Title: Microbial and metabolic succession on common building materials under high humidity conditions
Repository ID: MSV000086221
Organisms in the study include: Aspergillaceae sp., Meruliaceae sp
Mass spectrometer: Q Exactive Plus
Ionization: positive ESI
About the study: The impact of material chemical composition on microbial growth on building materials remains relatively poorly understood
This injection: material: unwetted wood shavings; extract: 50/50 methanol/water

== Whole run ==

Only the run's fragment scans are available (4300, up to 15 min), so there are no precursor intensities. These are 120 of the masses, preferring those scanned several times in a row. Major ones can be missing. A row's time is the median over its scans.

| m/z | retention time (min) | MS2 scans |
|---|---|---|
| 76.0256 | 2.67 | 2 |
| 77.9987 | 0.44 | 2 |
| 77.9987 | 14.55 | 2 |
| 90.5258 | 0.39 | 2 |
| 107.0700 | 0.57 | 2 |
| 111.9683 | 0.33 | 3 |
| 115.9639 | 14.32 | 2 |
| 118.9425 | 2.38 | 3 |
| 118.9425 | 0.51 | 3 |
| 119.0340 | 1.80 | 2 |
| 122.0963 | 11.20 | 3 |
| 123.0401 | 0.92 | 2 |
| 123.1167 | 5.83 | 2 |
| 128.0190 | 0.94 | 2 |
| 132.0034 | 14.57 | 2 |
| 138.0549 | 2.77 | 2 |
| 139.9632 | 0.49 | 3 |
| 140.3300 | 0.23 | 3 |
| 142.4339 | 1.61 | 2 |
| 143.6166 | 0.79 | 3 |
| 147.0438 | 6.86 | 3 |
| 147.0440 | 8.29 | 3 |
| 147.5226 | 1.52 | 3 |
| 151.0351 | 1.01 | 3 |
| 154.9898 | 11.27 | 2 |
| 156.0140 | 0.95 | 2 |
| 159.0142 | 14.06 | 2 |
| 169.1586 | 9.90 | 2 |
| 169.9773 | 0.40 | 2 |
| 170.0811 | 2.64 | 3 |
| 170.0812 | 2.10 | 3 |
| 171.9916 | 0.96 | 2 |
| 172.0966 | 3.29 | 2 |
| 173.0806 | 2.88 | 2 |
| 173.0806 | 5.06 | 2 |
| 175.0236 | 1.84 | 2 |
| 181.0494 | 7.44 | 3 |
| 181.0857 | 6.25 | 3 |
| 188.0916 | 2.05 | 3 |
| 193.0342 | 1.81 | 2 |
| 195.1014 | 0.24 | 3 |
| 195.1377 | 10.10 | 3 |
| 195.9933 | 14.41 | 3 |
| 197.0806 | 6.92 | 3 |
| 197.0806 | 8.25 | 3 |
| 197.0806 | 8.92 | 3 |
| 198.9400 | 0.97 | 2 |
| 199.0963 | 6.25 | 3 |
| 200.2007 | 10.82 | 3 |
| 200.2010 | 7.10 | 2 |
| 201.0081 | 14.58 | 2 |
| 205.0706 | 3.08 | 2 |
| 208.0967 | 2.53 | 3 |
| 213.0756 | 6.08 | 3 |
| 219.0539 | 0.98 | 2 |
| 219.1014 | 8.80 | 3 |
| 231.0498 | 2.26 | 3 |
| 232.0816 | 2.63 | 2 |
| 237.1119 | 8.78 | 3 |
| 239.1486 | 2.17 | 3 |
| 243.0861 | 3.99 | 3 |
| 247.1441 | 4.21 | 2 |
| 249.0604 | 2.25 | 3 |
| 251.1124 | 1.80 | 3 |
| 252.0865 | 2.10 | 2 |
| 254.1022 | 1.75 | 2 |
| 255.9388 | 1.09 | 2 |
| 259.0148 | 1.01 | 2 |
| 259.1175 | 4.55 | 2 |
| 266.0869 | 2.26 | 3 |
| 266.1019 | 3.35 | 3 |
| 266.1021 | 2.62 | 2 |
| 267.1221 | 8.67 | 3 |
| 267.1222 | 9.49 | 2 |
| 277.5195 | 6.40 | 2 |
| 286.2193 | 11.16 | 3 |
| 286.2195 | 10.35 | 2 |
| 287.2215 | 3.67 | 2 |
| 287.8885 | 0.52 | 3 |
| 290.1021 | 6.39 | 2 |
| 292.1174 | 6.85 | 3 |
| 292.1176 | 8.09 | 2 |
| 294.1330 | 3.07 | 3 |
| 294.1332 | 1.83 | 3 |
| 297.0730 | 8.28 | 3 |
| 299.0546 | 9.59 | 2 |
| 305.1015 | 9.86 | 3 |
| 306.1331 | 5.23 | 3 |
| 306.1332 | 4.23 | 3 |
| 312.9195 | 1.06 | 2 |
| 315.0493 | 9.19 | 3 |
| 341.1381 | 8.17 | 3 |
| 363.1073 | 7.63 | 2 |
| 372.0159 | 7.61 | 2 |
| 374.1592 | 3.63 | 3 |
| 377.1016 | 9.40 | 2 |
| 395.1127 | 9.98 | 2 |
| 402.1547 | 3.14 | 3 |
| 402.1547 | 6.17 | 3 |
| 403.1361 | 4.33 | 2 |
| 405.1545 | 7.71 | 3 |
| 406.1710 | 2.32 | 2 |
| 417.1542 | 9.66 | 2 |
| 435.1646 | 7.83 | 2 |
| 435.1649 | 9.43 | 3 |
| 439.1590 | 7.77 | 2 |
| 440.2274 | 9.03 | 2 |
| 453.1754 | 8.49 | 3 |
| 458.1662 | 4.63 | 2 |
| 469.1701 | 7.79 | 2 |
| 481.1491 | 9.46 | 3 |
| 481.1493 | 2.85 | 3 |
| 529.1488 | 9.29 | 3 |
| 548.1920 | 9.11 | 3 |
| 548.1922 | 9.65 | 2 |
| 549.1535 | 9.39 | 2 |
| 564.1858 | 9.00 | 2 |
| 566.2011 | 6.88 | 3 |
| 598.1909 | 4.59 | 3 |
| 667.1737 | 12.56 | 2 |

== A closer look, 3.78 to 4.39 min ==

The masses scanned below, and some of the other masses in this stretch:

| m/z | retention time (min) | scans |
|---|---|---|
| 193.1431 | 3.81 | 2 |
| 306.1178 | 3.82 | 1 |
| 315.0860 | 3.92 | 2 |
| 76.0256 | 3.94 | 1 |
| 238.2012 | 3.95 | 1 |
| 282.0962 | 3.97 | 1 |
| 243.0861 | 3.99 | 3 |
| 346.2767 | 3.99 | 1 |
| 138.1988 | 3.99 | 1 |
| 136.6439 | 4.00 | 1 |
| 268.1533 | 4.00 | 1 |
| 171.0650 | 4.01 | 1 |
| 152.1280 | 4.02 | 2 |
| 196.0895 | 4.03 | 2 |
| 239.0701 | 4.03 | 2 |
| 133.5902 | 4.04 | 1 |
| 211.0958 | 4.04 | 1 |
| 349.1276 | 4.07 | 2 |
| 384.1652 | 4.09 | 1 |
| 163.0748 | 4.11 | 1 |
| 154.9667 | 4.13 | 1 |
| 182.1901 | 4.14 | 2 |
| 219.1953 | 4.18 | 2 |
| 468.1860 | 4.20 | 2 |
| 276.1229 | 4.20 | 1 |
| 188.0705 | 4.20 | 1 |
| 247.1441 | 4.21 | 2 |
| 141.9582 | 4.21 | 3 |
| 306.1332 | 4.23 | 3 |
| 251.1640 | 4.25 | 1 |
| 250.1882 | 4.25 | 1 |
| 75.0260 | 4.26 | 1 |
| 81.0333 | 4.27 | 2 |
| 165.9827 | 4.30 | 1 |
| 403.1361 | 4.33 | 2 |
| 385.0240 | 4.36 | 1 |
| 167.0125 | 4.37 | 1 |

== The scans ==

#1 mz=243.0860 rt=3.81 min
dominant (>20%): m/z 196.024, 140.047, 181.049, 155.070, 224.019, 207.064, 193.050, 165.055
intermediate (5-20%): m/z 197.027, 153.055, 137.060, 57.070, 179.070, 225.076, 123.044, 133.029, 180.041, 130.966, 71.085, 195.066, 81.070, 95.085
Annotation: Ion C11H15O6+, likely [M+H]+ of C11H14O6; structure open.
Peak formulas, by exact mass: 57.070 C4H9+ | 71.085 C5H11+ | 81.070 C6H9+ | 95.085 C7H11+ | 123.044 C7H7O2+ | 133.029 C8H5O2+ | 137.060 C8H9O2+ | 140.047 C7H8O3+• | 153.055 C8H9O3+ | 155.070 C8H11O3+ | 165.055 C9H9O3+ | 179.070 C10H11O3+ | 181.049 C9H9O4+ | 193.050 C10H9O4+ | 195.066 C10H11O4+ | 207.064 C11H11O4+ | 225.076 C11H13O5+
Candidates for C11H14O6 [M+H]+, with the chance of each: 2,3-dihydroxy-1-(4-hydroxy-3,5-dimethoxyphenyl)propan-1-one, COc1cc(C(=O)C(O)CO)cc(OC)c1O (0.48) | methyl 2-hydroxy-2-(4-hydroxy-3,5-dimethoxyphenyl)acetate, COC(=O)C(O)c1cc(OC)c(O)c(OC)c1 (0.04) | other (0.48)

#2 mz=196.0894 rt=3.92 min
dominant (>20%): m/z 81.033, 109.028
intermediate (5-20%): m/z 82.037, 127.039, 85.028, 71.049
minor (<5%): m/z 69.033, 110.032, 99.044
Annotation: Ion C7H15O6+, likely [M+H]+ of C7H14O6; structure open. What was isolated is the M+1 isotope of that ion.

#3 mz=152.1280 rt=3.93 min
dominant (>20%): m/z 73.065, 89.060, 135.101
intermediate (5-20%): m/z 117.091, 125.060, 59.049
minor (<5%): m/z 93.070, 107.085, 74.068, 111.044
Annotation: [M+NH4]+ of C6H14O3; best candidate, uncertain: 2-(2-Ethoxyethoxy)ethanol, CCOCCOCCO. Class: Organooxygen compounds.
Peak formulas, by exact mass: 59.049 C3H7O+ | 73.065 C4H9O+ | 89.060 C4H9O2+ | 117.091 C6H13O2+ | 135.101 C6H15O3+
Candidates for C6H14O3 [M+NH4]+, with the chance of each: 2-(2-Ethoxyethoxy)ethanol, CCOCCOCCO (0.54) | other (0.46)

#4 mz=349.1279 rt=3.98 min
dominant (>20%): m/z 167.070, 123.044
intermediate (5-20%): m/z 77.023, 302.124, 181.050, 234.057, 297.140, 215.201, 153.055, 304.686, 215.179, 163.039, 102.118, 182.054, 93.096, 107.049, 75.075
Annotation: Ion formula probably C18H21O7+.
Peak formulas, by exact mass: 77.023 C2H5O3+ | 107.049 C7H7O+ | 123.044 C7H7O2+ | 153.055 C8H9O3+ | 163.039 C9H7O3+ | 167.070 C9H11O3+ | 181.050 C9H9O4+
Candidates for C18H20O7 [M+H]+, with the chance of each: Machaerol C, COc1ccc(C2COc3c(cc(O)c(OC)c3O)C2)c(O)c1OC (0.17) | other (0.83)

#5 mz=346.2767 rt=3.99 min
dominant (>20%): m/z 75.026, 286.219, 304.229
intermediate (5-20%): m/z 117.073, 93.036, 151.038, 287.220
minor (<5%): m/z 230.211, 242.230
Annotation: Neutral losses: C3H6 to 304.229. Ranked ion formulas (unconfirmed): C19H40NO2S+ 0.13. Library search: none.

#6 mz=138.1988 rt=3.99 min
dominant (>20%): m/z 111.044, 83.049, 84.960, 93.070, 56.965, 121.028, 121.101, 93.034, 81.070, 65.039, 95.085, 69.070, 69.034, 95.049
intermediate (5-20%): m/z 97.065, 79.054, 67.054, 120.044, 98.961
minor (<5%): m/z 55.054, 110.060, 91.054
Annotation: Formula: undetermined. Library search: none.

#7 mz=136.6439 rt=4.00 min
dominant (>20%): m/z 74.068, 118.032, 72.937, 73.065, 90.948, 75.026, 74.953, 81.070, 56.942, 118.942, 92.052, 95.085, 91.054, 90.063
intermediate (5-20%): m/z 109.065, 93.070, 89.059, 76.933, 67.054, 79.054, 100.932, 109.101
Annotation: Formula: undetermined. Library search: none.

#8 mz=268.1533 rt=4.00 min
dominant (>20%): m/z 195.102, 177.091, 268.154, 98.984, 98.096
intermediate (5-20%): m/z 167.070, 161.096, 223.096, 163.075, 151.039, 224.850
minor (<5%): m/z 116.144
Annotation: Neutral losses: C3H9NO2 to 177.091. By mass alone: 167.070 C9H11O3+, 98.096 C6H12N+. Ranked ion formulas (unconfirmed): C14H22NO4+ 0.37. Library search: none.

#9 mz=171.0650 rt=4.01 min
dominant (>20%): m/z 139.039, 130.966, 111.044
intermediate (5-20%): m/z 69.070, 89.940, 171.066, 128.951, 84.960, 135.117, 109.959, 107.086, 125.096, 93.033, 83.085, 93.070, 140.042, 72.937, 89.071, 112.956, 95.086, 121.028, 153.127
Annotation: Ion C8H11O4+, likely [M+H]+ of C8H10O4; structure open.
Peak formulas, by exact mass: 69.070 C5H9+ | 83.085 C6H11+ | 93.033 C6H5O+ | 93.070 C7H9+ | 111.044 C6H7O2+ | 121.028 C7H5O2+ | 139.039 C7H7O3+ | 171.066 C8H11O4+ (precursor)

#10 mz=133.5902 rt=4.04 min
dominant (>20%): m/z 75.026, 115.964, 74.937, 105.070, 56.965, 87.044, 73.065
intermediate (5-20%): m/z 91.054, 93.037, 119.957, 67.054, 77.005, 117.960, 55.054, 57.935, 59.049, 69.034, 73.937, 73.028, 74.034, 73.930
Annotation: Likely inorganic or metal-containing ion. This scan alone may not settle the call.

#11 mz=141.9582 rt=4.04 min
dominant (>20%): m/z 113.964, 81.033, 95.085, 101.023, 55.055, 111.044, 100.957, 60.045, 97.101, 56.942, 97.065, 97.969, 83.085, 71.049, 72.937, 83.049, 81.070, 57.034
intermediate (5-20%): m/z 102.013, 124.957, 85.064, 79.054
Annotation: Reads as iron adduct ion (FeC3H4NO2+).

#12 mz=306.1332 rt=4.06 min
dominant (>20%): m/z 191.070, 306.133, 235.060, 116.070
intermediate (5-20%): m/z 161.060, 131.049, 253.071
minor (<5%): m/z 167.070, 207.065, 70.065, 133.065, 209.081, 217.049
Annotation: [M+H]+ of C16H19NO5; best candidate, uncertain: nesocodin (oxo-form), COC1=CC(=CC=CN2CCCC2C(=O)O)C=C(OC)C1=O. Class: Carboxylic acids and derivatives.
Peak formulas, by exact mass: 70.065 C4H8N+ | 116.070 C5H10NO2+ | 131.049 C9H7O+ | 161.060 C10H9O2+ | 167.070 C9H11O3+ | 191.070 C11H11O3+ | 207.065 C11H11O4+ | 235.060 C12H11O5+ | 306.133 C16H20NO5+ (precursor)
Candidates for C16H19NO5 [M+H]+, with the chance of each: nesocodin (oxo-form), COC1=CC(=CC=CN2CCCC2C(=O)O)C=C(OC)C1=O (0.61) | other (0.39)

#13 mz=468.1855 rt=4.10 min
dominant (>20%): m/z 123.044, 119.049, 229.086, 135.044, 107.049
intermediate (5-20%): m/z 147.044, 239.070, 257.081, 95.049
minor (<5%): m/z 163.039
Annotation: Ion C22H30NO10+, likely [M+NH4]+ of C22H26O10; structure open.
Peak formulas, by exact mass: 95.049 C6H7O+ | 107.049 C7H7O+ | 119.049 C8H7O+ | 123.044 C7H7O2+ | 135.044 C8H7O2+ | 147.044 C9H7O2+ | 229.086 C14H13O3+ | 239.070 C15H11O3+ | 257.081 C15H13O4+

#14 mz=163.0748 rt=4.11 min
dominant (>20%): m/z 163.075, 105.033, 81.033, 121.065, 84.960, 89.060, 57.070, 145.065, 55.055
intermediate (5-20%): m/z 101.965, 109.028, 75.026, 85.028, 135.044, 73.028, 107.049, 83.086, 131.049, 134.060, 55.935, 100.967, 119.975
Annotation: Ion C10H11O2+, likely [M+H]+ of C10H10O2; structure open.
Peak formulas, by exact mass: 55.055 C4H7+ | 73.028 C3H5O2+ | 81.033 C5H5O+ | 85.028 C4H5O2+ | 105.033 C7H5O+ | 107.049 C7H7O+ | 109.028 C6H5O2+ | 121.065 C8H9O+ | 131.049 C9H7O+ | 135.044 C8H7O2+ | 145.065 C10H9O+ | 163.075 C10H11O2+ (precursor)
Candidates for C10H10O2 [M+H]+, with the chance of each: Benzoylacetone, CC(=O)CC(=O)c1ccccc1 (0.16) | other (0.84)

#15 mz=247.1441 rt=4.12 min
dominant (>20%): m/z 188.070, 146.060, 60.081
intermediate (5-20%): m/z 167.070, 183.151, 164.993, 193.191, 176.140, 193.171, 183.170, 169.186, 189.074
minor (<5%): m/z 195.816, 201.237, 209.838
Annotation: Neutral losses: C3H9N to 188.070. By mass alone: 60.081 C3H10N+. Ranked ion formulas (unconfirmed): C14H19N2O2+ 0.24. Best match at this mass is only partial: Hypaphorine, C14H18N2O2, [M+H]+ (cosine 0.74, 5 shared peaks).

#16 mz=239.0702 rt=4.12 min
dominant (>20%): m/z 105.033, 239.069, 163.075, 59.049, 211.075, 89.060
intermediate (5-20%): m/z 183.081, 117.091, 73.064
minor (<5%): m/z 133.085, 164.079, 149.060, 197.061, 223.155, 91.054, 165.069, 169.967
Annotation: The ion is C15H11O3+.
Peak formulas, by exact mass: 105.033 C7H5O+ | 183.081 C13H11O+ | 211.075 C14H11O2+ | 239.069 C15H11O3+ (precursor)

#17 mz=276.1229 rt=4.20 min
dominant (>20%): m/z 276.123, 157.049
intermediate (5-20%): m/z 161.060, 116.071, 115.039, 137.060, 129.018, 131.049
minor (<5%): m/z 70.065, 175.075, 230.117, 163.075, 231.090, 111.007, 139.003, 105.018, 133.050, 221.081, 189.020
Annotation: Ion C15H18NO4+, likely [M+H]+ of C15H17NO4; structure open.
Peak formulas, by exact mass: 70.065 C4H8N+ | 105.018 C3H5O4+ | 111.007 C5H3O3+ | 115.039 C5H7O3+ | 116.071 C5H10NO2+ | 129.018 C5H5O4+ | 131.049 C9H7O+ | 133.050 C5H9O4+ | 137.060 C8H9O2+ | 157.049 C7H9O4+ | 161.060 C10H9O2+ | 163.075 C10H11O2+ | 175.075 C11H11O2+ | 230.117 C14H16NO2+ | 276.123 C15H18NO4+ (precursor)
Candidates for C15H17NO4 [M+H]+, with the chance of each: COc1cc(C=CC=[N+]2CCCC2C(=O)[O-])ccc1O (0.19) | other (0.81)

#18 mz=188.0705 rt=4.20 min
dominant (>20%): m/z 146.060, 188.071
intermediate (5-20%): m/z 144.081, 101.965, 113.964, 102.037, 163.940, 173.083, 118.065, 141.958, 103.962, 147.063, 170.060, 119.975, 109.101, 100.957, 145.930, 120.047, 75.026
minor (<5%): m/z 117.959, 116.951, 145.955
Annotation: The ion is C11H10NO2+.
Peak formulas, by exact mass: 118.065 C8H8N+ | 144.081 C10H10N+ | 146.060 C9H8NO+ | 170.060 C11H8NO+ | 188.071 C11H10NO2+ (precursor)

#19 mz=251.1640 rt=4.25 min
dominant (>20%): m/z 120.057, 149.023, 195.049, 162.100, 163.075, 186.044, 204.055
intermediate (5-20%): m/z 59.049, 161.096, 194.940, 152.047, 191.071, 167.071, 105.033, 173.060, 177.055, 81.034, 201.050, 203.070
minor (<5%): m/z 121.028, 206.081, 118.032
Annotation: Ion C15H23O3+, likely [M+H]+ of C15H22O3; structure open. Much of the strong signal is not assigned to this ion.

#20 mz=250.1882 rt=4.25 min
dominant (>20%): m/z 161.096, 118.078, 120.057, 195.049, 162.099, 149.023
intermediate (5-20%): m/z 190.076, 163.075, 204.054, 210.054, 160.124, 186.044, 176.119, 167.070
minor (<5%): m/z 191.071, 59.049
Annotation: Ion formula probably C16H25O2+. What was isolated is the M+1 isotope of that ion.

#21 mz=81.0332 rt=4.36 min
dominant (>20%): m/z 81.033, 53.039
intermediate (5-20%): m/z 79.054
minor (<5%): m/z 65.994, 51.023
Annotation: Ion formula probably C5H5O+. This scan alone may not settle the call.
Peak formulas, by exact mass: 51.023 C4H3+ | 53.039 C4H5+ | 81.033 C5H5O+ (precursor)
Candidates, with the chance of each: cyclopent-2-yn-1-one, O=C1C#CCC1 as [M+H]+ (0.10) | Furfuryl alcohol, OCc1ccco1 as [M+H-H2O]+ (0.03) | other (0.87)

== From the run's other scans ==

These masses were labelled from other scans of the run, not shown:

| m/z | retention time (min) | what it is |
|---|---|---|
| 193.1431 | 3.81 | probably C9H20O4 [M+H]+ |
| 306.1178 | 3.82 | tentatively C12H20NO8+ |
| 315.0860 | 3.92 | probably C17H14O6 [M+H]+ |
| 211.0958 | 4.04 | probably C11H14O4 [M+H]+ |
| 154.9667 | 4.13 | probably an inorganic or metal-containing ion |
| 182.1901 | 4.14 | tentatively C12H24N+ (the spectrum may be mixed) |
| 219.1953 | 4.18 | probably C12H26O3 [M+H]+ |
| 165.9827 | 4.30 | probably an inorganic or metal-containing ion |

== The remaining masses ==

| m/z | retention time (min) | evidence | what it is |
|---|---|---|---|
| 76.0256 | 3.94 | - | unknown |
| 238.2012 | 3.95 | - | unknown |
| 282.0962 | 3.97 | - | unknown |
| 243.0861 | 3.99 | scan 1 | probably C11H14O6 [M+H]+ |
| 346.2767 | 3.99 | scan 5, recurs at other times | unknown (perhaps background, or a peak's tail) |
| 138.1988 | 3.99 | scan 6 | unknown |
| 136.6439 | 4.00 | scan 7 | unknown |
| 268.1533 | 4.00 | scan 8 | unknown |
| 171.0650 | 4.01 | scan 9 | probably C8H10O4 [M+H]+ |
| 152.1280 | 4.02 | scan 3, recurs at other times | tentatively 2-(2-Ethoxyethoxy)ethanol, C6H14O3 [M+NH4]+, usually a lab contaminant (perhaps background, or a peak's tail) |
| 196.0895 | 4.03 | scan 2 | perhaps an isotope peak of C7H15O6+ |
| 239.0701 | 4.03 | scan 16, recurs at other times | C15H11O3+ (perhaps background, or a peak's tail) |
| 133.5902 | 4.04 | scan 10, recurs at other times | probably an inorganic or metal-containing ion (perhaps background, or a peak's tail) |
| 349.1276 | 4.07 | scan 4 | tentatively C18H21O7+ |
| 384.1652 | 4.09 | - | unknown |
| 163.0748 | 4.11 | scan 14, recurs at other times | probably C10H10O2 [M+H]+ (perhaps background, or a peak's tail) |
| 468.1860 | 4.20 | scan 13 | probably C22H26O10 [M+NH4]+ |
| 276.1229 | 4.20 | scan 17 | probably C15H17NO4 [M+H]+ |
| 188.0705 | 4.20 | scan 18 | C11H10NO2+ |
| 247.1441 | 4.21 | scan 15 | unknown |
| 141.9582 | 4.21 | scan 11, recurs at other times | probably an iron adduct ion (perhaps background, or a peak's tail) |
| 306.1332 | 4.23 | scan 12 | tentatively nesocodin (oxo-form), C16H19NO5 [M+H]+ |
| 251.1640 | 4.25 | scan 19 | probably C15H22O3 [M+H]+ (the spectrum may be mixed) |
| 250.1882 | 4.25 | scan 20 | perhaps an isotope peak of C16H25O2+ |
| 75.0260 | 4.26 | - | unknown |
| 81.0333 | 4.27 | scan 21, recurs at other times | tentatively C5H5O+ (perhaps background, or a peak's tail) |
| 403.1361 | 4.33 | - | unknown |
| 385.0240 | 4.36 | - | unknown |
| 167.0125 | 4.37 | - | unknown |